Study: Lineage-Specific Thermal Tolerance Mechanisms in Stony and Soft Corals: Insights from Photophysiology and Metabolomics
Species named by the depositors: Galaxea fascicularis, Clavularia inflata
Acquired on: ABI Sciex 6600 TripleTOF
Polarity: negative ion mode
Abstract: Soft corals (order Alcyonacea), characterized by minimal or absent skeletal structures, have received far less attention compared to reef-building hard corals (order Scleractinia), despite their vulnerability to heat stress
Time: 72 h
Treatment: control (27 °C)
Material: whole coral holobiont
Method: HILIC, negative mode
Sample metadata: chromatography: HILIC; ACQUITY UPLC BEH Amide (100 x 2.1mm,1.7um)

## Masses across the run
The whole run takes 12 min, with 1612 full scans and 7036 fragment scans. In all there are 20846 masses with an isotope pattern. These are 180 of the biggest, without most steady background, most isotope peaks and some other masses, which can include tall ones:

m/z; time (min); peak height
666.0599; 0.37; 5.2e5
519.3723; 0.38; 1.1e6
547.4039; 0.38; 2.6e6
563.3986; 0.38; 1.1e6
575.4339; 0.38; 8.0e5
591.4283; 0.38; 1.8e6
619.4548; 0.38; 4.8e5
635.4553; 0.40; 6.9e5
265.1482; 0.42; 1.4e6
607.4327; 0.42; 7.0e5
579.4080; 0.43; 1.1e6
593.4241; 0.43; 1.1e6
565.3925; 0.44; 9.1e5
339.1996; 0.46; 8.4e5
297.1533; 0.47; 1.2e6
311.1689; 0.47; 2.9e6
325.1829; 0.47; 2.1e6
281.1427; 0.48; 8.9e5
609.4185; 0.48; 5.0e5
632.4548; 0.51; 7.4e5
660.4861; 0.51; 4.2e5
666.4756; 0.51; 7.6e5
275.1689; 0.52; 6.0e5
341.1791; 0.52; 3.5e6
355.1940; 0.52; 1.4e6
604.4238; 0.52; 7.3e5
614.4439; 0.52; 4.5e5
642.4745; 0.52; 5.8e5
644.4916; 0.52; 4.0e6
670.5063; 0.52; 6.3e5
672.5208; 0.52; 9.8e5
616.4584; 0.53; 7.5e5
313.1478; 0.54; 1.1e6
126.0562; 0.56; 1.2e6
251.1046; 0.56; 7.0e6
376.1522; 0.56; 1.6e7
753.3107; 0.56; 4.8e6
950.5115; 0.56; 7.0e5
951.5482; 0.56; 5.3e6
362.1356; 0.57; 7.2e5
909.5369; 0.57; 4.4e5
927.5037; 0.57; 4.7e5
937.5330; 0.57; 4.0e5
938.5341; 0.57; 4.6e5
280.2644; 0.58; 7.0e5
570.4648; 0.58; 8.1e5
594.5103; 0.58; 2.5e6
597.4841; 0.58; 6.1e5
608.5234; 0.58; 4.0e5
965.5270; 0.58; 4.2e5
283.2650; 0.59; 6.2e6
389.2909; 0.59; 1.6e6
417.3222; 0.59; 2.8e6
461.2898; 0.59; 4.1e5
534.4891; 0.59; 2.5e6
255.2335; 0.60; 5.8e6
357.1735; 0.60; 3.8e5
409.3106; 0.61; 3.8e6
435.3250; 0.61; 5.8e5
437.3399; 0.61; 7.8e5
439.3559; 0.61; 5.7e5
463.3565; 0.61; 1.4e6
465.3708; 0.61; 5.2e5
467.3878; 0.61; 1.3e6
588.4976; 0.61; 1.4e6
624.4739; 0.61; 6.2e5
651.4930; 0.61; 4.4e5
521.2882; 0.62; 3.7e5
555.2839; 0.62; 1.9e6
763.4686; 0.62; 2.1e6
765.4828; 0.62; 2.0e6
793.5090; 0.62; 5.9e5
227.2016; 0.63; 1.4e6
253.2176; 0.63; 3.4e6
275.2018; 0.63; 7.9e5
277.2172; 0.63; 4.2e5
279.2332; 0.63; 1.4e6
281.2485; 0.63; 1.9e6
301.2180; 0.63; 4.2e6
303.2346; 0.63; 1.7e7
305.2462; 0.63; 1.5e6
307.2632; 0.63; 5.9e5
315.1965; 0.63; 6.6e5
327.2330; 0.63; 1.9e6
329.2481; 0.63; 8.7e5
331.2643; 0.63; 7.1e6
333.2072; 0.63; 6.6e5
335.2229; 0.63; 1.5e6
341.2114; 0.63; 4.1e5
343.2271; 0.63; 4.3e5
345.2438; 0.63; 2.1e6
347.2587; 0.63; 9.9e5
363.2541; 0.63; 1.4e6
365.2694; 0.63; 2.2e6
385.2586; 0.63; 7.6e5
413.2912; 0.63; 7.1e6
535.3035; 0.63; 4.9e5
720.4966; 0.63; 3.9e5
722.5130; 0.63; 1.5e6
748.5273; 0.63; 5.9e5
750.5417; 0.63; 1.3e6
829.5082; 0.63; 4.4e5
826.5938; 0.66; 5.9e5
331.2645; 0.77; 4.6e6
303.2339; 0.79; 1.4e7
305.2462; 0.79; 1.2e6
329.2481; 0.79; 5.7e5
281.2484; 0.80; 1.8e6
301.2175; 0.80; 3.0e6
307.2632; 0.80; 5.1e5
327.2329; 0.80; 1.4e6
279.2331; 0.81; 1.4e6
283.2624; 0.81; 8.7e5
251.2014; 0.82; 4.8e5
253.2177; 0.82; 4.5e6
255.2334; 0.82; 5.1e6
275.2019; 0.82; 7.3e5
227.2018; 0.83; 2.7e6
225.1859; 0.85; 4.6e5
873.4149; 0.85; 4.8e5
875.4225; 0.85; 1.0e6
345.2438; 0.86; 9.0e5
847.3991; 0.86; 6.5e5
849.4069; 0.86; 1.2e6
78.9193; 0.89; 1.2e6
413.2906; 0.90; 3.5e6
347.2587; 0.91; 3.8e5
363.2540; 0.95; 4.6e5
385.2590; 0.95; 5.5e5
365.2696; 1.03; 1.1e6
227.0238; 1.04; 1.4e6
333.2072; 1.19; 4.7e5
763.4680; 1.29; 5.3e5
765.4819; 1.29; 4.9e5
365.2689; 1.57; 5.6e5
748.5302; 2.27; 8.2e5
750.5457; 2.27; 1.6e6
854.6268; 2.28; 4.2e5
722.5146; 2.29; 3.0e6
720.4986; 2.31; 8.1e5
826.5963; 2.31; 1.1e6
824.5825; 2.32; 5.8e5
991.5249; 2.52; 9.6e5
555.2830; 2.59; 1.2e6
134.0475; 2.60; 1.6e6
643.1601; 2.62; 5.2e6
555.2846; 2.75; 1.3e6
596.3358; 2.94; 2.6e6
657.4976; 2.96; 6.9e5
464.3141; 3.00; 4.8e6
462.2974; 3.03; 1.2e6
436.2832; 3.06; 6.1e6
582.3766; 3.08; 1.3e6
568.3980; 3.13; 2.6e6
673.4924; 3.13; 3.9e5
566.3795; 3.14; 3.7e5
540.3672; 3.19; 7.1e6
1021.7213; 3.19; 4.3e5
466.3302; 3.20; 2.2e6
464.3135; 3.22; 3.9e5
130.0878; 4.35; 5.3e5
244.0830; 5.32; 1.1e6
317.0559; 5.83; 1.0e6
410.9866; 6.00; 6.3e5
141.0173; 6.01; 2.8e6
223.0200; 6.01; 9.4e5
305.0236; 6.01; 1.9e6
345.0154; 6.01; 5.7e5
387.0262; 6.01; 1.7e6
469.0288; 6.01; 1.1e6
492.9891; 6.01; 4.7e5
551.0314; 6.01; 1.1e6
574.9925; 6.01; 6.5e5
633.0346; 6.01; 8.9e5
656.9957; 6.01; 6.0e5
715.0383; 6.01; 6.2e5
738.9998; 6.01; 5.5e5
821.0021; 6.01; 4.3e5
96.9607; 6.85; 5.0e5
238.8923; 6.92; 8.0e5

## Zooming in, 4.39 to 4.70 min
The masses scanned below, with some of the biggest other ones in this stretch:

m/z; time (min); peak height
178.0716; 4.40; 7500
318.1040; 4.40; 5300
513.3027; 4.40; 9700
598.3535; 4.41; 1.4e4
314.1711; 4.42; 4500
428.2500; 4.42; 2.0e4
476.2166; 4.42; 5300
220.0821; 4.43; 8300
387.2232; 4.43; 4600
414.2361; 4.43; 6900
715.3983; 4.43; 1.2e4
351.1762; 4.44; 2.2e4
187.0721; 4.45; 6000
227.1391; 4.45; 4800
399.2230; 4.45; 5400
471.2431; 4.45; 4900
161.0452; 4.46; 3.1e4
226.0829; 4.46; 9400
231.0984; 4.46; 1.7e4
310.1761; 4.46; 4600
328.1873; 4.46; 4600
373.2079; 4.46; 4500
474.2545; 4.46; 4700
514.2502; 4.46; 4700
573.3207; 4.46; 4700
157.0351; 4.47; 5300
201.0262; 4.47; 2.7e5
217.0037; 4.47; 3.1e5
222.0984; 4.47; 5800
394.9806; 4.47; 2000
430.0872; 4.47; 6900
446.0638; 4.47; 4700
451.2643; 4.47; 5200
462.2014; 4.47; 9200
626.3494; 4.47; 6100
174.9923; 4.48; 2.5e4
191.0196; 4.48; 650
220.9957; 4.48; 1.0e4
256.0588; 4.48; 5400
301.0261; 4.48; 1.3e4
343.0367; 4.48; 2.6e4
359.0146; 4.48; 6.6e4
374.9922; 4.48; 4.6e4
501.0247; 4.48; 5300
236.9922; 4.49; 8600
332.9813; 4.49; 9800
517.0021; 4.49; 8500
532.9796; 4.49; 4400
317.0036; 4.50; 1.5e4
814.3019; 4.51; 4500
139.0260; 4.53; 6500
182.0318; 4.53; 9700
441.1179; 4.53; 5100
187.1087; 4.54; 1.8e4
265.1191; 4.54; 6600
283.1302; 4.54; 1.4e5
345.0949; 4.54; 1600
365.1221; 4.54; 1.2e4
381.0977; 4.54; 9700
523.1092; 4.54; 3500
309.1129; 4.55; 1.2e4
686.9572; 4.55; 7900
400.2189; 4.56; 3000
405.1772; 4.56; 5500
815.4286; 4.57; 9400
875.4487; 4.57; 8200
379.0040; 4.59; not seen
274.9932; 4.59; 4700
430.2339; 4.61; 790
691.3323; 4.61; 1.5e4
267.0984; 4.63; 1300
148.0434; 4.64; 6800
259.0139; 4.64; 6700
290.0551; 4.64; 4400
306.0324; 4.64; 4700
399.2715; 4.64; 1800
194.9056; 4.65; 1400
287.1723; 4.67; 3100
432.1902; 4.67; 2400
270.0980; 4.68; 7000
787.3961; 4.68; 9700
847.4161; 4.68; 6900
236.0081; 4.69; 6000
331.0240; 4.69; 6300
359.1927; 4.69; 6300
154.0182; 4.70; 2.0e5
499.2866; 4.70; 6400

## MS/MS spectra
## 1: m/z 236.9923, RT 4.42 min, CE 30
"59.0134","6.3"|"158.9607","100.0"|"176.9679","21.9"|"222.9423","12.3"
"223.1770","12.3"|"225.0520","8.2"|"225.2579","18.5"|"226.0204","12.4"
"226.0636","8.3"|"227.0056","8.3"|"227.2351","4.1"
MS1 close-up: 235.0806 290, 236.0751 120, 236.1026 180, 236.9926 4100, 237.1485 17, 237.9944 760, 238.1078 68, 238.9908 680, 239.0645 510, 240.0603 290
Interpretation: Likely inorganic or metal-containing ion.

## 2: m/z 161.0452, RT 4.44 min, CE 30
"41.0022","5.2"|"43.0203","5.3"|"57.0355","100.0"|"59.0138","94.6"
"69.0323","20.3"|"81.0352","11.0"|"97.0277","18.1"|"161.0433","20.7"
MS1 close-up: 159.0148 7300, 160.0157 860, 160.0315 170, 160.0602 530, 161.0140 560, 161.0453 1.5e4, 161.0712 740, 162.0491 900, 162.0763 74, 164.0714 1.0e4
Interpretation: C6H9O5-; most likely C6H10O5 as [M-H]-. No structure assigned. This scan alone may not settle the call.
Peak assignments:
81.0352 C5H5O- (CH4O4 lost)
59.0138 C2H3O2-
57.0355 C3H5O-
Candidates for C6H10O5 [M-H]-, with the chance of each:
0.19 Meglutol, CC(O)(CC(=O)O)CC(=O)O
0.05 (2-hydroxyacetyl) 2-hydroxy-2-methylpropanoate, CC(C)(O)C(=O)OC(=O)CO
0.76 something else

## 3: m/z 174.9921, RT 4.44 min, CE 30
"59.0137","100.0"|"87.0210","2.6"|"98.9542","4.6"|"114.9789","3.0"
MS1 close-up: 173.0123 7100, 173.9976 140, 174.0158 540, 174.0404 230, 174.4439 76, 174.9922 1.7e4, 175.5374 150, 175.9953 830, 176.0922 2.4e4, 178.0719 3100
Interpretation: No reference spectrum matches. Formula candidates: C4H4N2O4P- 0.10. Fragments with one fitting formula: 59.0137 C2H3O2-.

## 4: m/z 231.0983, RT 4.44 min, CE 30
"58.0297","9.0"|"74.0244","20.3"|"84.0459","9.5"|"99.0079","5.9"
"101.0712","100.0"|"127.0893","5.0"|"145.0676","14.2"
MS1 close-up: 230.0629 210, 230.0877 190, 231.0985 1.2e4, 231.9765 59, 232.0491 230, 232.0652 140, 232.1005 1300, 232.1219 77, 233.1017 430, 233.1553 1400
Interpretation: Tentative composition C9H15N2O5-. Likely class: Carboxylic acids and derivatives.
Peak assignments:
101.0712 C4H9N2O-
99.0079 C4H3O3-
84.0459 C4H6NO-
74.0244 C2H4NO2-
58.0297 C2H4NO-

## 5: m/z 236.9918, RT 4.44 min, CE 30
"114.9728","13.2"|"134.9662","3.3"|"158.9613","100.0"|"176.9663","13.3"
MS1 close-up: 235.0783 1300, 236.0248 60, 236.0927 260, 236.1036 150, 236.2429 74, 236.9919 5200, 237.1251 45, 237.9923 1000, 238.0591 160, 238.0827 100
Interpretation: Likely inorganic or metal-containing ion.

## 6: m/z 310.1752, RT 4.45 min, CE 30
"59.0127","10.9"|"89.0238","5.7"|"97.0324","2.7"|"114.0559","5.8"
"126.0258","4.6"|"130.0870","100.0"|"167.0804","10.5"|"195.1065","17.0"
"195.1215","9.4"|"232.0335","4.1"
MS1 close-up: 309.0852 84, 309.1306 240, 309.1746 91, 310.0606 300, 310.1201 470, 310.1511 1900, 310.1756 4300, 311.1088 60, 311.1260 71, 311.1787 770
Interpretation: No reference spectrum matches. No confident formula. Fragments with one fitting formula: 114.0559 C5H8NO2-, 89.0238 C3H5O3-.

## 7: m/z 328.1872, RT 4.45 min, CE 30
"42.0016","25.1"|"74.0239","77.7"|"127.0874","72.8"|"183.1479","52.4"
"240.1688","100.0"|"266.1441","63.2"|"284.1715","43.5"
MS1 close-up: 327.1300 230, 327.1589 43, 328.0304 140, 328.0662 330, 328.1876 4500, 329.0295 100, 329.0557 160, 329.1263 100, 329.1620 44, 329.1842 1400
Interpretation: Tentative composition C15H26N3O5-. This ion alone may not settle the call.

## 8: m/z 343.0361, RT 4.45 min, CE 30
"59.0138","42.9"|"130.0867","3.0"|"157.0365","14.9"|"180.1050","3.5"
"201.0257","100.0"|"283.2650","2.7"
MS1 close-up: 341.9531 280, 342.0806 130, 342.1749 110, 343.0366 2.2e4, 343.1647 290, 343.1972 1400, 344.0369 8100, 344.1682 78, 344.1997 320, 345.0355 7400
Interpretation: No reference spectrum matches. No confident formula. Fragments with one fitting formula: 59.0138 C2H3O2-.

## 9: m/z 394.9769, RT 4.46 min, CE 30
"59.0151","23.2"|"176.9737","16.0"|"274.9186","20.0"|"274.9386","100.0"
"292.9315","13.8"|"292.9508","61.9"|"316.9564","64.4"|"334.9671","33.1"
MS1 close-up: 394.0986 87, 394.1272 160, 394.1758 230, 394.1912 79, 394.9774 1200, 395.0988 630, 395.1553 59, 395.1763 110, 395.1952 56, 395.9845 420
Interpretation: Likely inorganic or metal-containing ion.

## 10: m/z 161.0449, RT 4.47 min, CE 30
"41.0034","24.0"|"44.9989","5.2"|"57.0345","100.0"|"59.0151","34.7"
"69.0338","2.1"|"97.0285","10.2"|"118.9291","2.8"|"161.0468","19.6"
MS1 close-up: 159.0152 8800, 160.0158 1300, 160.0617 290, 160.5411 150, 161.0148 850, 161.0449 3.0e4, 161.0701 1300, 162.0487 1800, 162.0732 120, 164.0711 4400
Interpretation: C6H9O5-; most likely C6H10O5 as [M-H]-. No structure assigned.
Peak assignments:
161.0468 precursor
97.0285 C5H5O2- (CH2O2 + H2O lost)
57.0345 C3H5O-
44.9989 CHO2-
41.0034 C2HO-
Candidates for C6H10O5 [M-H]-, with the chance of each:
0.07 5,6-dihydroxy-2-oxohexanoic acid, O=C(O)C(=O)CCC(O)CO
0.04 1,6-anhydro-b-glucose, OC1C2COC(O2)C(O)C1O
0.03 3-hydroxy-5-(hydroxymethyl)oxolane-3-carboxylic acid, O=C(O)C1(O)COC(CO)C1
0.86 something else

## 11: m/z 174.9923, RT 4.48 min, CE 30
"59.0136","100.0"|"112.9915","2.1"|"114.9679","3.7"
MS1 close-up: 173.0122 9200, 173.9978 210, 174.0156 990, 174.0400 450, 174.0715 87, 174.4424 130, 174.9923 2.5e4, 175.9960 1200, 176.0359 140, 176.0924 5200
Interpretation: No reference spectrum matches. Formula candidates: C4H4N2O4P- 0.12. Fragments with one fitting formula: 59.0136 C2H3O2-.

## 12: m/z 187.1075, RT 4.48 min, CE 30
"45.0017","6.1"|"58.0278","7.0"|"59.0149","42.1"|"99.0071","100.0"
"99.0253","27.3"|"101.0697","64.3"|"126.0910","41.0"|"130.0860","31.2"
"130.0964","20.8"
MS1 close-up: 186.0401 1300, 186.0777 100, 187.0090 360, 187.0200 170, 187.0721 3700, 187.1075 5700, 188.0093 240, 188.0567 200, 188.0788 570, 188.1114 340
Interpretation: Composition C8H15N2O3-; not identified further. This scan alone may not settle the call. Much of the strong signal is not assigned to this ion.

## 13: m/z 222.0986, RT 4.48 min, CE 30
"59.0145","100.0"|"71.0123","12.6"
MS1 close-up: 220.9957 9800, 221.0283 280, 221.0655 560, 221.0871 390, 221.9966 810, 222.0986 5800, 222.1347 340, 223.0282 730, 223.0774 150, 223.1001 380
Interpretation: Composition C8H16NO6-; not identified further.
Peak assignments:
59.0145 C2H3O2-

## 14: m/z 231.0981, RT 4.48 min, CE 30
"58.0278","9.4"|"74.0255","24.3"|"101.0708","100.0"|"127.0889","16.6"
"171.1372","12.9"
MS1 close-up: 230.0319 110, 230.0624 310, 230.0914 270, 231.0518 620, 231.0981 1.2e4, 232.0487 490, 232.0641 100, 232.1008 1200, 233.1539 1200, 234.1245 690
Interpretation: Tentative composition C9H15N2O5-. This scan alone may not settle the call.

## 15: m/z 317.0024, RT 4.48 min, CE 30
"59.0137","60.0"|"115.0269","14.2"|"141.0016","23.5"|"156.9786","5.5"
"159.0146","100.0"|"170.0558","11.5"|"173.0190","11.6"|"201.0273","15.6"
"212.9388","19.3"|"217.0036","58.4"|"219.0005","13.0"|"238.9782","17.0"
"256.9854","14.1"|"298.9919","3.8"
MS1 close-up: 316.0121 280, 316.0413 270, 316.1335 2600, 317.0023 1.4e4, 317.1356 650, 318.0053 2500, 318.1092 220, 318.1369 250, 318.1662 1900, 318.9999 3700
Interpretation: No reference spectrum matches. Formula candidates: C9H9N4O5S2- 0.16. Fragments with one fitting formula: 59.0137 C2H3O2-.

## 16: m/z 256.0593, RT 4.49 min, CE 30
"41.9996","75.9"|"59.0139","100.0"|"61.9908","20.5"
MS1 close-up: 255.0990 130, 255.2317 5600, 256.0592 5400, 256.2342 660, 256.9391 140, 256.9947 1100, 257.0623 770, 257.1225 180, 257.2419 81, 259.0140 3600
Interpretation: Composition C8H15ClNO6-; not identified further. This ion alone may not settle the call.
Peak assignments:
59.0139 C2H3O2-

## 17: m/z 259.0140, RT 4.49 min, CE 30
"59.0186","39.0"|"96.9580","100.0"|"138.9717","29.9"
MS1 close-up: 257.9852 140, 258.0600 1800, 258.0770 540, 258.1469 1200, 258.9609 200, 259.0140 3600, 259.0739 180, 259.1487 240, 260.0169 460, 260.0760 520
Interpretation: Composition C6H11O9S-; not identified further. This scan alone may not settle the call. Much of the strong signal is not assigned to this ion.

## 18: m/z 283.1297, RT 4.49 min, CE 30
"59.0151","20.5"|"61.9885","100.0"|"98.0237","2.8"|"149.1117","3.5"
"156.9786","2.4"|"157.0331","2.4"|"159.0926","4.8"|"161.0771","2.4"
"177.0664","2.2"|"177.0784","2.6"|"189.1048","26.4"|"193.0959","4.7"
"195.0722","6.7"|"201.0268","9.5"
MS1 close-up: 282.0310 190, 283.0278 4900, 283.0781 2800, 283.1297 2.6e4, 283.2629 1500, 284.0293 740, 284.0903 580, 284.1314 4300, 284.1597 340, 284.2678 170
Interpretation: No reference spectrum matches. Formula candidates: C13H19N2O5- 0.49.

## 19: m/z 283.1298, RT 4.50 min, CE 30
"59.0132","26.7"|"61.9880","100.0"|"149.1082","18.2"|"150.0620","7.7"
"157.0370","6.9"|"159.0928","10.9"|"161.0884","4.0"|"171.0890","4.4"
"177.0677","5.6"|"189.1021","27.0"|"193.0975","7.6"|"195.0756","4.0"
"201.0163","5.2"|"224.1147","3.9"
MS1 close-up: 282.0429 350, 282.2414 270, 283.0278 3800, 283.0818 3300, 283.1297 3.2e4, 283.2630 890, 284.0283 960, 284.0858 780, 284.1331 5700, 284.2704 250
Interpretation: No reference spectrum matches. Formula candidates: C13H19N2O5- 0.56. Under C13H19N2O5-: fragments: 193.0975 C10H13N2O2-, 177.0677 C9H9N2O2-, 159.0928 C10H11N2-, 149.1082 C9H13N2-, 59.0132 C2H3O2-.

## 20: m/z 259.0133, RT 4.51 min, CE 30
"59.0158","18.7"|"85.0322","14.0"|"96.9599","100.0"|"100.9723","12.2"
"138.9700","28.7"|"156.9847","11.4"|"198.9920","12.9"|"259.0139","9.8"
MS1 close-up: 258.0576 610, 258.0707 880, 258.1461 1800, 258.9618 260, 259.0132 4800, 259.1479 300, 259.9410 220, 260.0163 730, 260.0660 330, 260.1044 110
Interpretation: Composition C6H11O9S-; not identified further. Likely class: Organooxygen compounds.
Peak assignments:
259.0139 precursor
198.9920 C4H7O7S- (C2H4O2 lost)
138.9700 C2H3O5S-
96.9599 HO4S-

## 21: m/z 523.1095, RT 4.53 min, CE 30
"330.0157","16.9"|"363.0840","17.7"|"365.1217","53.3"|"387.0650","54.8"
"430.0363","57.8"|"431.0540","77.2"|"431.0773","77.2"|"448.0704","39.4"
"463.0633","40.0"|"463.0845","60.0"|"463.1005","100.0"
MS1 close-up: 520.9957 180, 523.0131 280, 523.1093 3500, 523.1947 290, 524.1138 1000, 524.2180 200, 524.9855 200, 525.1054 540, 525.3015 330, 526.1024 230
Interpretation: Tentative composition C23H23O14-. This scan alone may not settle the call. Much of the strong signal is not assigned to this ion.

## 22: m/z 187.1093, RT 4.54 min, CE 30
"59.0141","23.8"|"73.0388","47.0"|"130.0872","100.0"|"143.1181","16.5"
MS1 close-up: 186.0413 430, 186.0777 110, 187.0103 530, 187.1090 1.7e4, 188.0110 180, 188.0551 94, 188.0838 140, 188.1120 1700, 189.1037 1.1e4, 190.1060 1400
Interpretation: C8H15N2O3-; most likely C8H16N2O3 as [M-H]-. No structure assigned.
Peak assignments:
143.1181 C7H15N2O- (CO2 lost)
130.0872 C6H12NO2- (C2H3NO lost)
59.0141 C2H3O2-
Candidates for C8H16N2O3 [M-H]-, with the chance of each:
0.16 Gly-Leu, CC(C)CC(NC(=O)CN)C(=O)O
0.05 Gly-Ile, CCC(C)C(NC(=O)CN)C(=O)O
0.79 something else

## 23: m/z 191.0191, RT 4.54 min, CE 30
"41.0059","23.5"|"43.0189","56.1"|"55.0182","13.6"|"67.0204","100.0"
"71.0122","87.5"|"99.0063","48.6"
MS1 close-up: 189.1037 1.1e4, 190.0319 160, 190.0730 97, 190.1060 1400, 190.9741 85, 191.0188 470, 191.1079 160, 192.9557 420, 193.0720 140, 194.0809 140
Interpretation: Composition C6H7O7-; not identified further. The spectrum may be mixed.

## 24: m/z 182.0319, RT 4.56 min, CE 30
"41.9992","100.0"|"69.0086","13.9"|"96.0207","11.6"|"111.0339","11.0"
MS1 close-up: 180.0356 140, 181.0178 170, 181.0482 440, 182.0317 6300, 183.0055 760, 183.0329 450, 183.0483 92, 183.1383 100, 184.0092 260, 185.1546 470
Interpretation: C5H4N5O3-; most likely C5H5N5O3 as [M-H]-. No structure assigned.
Peak assignments:
96.0207 C3H2N3O- (C2H2N2O2 lost)
69.0086 C2HN2O-
41.9992 CNO-
Candidates for C5H5N5O3 [M-H]-, with the chance of each:
0.23 Spiroiminodihydantoin, NC1=NC2(NC(=O)NC2=O)C(=O)N1
0.12 5-amino-3,7-dihydropurine-2,6,8-trione, NC12NC(=O)N=C1NC(=O)NC2=O
0.05 2-amino-4-hydroxy-1,9-dihydropurine-6,8-dione, NC1=NC2(O)NC(=O)N=C2C(=O)N1
0.60 something else

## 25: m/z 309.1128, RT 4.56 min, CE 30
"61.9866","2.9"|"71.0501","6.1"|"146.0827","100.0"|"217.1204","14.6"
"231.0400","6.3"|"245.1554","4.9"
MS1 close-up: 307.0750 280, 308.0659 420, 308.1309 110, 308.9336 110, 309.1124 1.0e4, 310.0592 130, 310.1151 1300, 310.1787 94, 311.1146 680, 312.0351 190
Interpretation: C11H21N2O6S-; most likely C11H22N2O6S as [M-H]-. No structure assigned. Likely class: Carboxylic acids and derivatives.
Peak assignments:
217.1204 C9H17N2O4- (C2H4O2S lost)
146.0827 C6H12NO3-
71.0501 C4H7O-
Candidates for C11H22N2O6S [M-H]-, with the chance of each:
0.23 CC(C)(CO)C(O)C(=O)NCCC(=O)NCCS(=O)O (in silico)
0.77 something else

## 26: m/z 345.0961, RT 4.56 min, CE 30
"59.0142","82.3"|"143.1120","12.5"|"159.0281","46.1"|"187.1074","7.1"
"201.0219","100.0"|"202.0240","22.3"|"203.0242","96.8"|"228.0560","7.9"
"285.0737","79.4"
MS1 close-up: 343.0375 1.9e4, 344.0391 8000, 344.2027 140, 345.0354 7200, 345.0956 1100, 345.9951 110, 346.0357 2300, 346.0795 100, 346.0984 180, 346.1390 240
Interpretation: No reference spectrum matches. No confident formula. Mass differences fit C2H4O2 to 285.0737. Fragments with one fitting formula: 59.0142 C2H3O2-. The spectrum may be mixed.

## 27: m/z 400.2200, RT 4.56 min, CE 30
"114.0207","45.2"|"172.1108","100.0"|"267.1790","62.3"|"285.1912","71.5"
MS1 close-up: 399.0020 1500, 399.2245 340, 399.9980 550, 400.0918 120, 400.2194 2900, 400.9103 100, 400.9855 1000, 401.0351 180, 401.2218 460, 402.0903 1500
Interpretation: Tentative composition C17H30N5O6-.

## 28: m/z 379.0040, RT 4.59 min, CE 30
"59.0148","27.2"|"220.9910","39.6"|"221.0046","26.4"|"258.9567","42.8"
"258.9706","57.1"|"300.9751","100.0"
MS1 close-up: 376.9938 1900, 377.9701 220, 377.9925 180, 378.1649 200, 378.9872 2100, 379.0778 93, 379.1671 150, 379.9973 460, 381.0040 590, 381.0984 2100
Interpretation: Likely inorganic or metal-containing ion.

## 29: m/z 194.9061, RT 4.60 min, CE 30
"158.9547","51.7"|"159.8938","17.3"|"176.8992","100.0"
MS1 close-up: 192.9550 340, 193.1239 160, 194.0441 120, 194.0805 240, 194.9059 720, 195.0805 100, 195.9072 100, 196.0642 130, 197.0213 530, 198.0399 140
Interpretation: Likely inorganic or metal-containing ion. This scan alone may not settle the call.

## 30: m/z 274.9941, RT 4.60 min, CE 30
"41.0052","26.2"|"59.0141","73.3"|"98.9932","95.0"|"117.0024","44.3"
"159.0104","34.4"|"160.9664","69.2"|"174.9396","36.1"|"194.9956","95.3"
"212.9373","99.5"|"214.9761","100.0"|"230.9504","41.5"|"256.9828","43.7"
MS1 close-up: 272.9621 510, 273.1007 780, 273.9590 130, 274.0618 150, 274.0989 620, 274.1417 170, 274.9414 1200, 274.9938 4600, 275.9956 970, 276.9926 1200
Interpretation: Likely inorganic or metal-containing ion. This scan alone may not settle the call.

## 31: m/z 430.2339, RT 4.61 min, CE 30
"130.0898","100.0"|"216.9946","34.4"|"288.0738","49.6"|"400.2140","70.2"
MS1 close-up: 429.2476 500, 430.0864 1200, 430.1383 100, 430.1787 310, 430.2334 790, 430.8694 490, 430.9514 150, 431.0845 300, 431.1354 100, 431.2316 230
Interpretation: Tentative composition C23H32N3O5-. Much of the strong signal is not assigned to this ion. The spectrum may be mixed.

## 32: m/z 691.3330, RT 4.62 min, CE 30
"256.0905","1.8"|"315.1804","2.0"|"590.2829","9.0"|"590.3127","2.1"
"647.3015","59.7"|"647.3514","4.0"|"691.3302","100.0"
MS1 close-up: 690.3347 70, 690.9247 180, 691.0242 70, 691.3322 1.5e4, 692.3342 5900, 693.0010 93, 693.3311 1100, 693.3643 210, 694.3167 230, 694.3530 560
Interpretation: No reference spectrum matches. Formula candidates: C29H56O16P- 0.36.

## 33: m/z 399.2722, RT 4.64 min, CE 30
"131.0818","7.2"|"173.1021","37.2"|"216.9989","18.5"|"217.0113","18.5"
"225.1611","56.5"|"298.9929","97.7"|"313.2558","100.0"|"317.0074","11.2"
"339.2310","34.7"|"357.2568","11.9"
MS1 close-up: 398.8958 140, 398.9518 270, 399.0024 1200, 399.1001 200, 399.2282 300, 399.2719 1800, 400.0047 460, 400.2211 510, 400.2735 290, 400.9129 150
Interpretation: Tentative composition C18H35N6O4-. The spectrum may be mixed.

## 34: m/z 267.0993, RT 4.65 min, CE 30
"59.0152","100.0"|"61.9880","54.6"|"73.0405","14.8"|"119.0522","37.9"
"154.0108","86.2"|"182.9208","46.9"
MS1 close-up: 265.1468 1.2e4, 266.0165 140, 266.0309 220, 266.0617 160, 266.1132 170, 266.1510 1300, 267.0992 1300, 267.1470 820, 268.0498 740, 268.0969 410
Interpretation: Tentative composition C12H15N2O5-. Much of the strong signal is not assigned to this ion.

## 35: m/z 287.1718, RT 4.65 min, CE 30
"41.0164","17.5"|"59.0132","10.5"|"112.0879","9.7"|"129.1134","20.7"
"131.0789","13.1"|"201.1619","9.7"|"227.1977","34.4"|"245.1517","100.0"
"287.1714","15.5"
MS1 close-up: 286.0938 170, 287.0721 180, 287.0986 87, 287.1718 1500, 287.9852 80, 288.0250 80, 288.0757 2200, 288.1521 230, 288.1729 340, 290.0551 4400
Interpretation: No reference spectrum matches. No confident formula. Fragments with one fitting formula: 112.0879 C5H10N3-, 59.0132 C2H3O2-.

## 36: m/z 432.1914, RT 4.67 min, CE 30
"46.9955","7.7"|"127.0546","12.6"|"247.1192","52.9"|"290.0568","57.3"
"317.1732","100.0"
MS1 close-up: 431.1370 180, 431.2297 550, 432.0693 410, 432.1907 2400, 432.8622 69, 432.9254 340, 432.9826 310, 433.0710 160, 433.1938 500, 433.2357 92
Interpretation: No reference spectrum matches. Formula candidates: C23H28F2N3OS- 0.55. If right, neutral C23H29F2N3OS, [M-H]-. Under C23H28F2N3OS-: assigned product ions: 290.0568 C14H10F2N3S-, 127.0546 C10H7-, 46.9955 CH3S-.

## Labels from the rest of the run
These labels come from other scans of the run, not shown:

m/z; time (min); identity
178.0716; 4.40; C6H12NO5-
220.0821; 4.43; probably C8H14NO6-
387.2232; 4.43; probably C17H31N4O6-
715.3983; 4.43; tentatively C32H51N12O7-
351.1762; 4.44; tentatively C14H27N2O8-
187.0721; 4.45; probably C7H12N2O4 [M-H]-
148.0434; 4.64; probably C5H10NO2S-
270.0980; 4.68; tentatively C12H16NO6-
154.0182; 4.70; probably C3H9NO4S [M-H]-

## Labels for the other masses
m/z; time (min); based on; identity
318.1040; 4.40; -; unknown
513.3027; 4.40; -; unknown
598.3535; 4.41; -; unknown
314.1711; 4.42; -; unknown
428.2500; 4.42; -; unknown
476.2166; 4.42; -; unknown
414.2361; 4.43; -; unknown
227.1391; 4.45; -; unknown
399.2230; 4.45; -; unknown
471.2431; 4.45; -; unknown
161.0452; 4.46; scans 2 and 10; probably C6H10O5 [M-H]-
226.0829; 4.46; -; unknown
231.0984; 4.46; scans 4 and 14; tentatively C9H15N2O5-
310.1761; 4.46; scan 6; unknown
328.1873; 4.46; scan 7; tentatively C15H26N3O5-
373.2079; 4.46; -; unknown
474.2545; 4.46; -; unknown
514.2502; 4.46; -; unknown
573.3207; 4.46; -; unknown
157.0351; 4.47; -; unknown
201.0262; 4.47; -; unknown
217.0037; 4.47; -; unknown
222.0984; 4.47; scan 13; C8H16NO6-
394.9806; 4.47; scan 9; probably an inorganic or metal-containing ion
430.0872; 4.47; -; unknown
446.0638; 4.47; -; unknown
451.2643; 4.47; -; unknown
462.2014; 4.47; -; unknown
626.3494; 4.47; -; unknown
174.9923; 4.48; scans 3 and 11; unknown
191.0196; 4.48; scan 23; probably C6H7O7- (the spectrum may be mixed)
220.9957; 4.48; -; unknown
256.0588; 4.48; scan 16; probably C8H15ClNO6-
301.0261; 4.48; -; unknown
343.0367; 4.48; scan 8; unknown
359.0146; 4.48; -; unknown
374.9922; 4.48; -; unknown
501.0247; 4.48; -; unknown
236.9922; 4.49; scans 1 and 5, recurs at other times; probably an inorganic or metal-containing ion (perhaps background, or a peak's tail)
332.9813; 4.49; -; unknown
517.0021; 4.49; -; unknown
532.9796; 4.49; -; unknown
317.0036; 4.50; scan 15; unknown
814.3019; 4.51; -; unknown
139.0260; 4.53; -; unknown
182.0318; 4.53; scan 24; probably C5H5N5O3 [M-H]-
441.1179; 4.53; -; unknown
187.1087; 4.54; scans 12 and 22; probably C8H16N2O3 [M-H]-
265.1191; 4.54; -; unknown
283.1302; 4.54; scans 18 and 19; unknown
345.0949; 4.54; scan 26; unknown
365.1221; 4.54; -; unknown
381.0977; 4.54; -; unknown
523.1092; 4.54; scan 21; tentatively C23H23O14- (the spectrum may be mixed)
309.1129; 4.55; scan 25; probably C11H22N2O6S [M-H]-
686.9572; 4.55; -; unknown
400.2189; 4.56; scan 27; tentatively C17H30N5O6-
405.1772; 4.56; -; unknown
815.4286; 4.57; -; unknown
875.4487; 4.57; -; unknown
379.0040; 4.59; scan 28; probably an inorganic or metal-containing ion (not in the survey scan, so doubtful)
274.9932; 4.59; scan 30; probably an inorganic or metal-containing ion
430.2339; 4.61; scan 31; tentatively C23H32N3O5- (the spectrum may be mixed)
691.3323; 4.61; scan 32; unknown
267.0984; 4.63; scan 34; tentatively C12H15N2O5- (the spectrum may be mixed)
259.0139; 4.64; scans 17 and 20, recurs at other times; probably C6H11O9S- (the spectrum may be mixed) (perhaps background, or a peak's tail)
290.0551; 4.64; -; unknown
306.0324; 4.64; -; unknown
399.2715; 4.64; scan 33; tentatively C18H35N6O4- (the spectrum may be mixed)
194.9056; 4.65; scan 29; probably an inorganic or metal-containing ion
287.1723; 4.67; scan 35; unknown
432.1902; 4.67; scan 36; unknown
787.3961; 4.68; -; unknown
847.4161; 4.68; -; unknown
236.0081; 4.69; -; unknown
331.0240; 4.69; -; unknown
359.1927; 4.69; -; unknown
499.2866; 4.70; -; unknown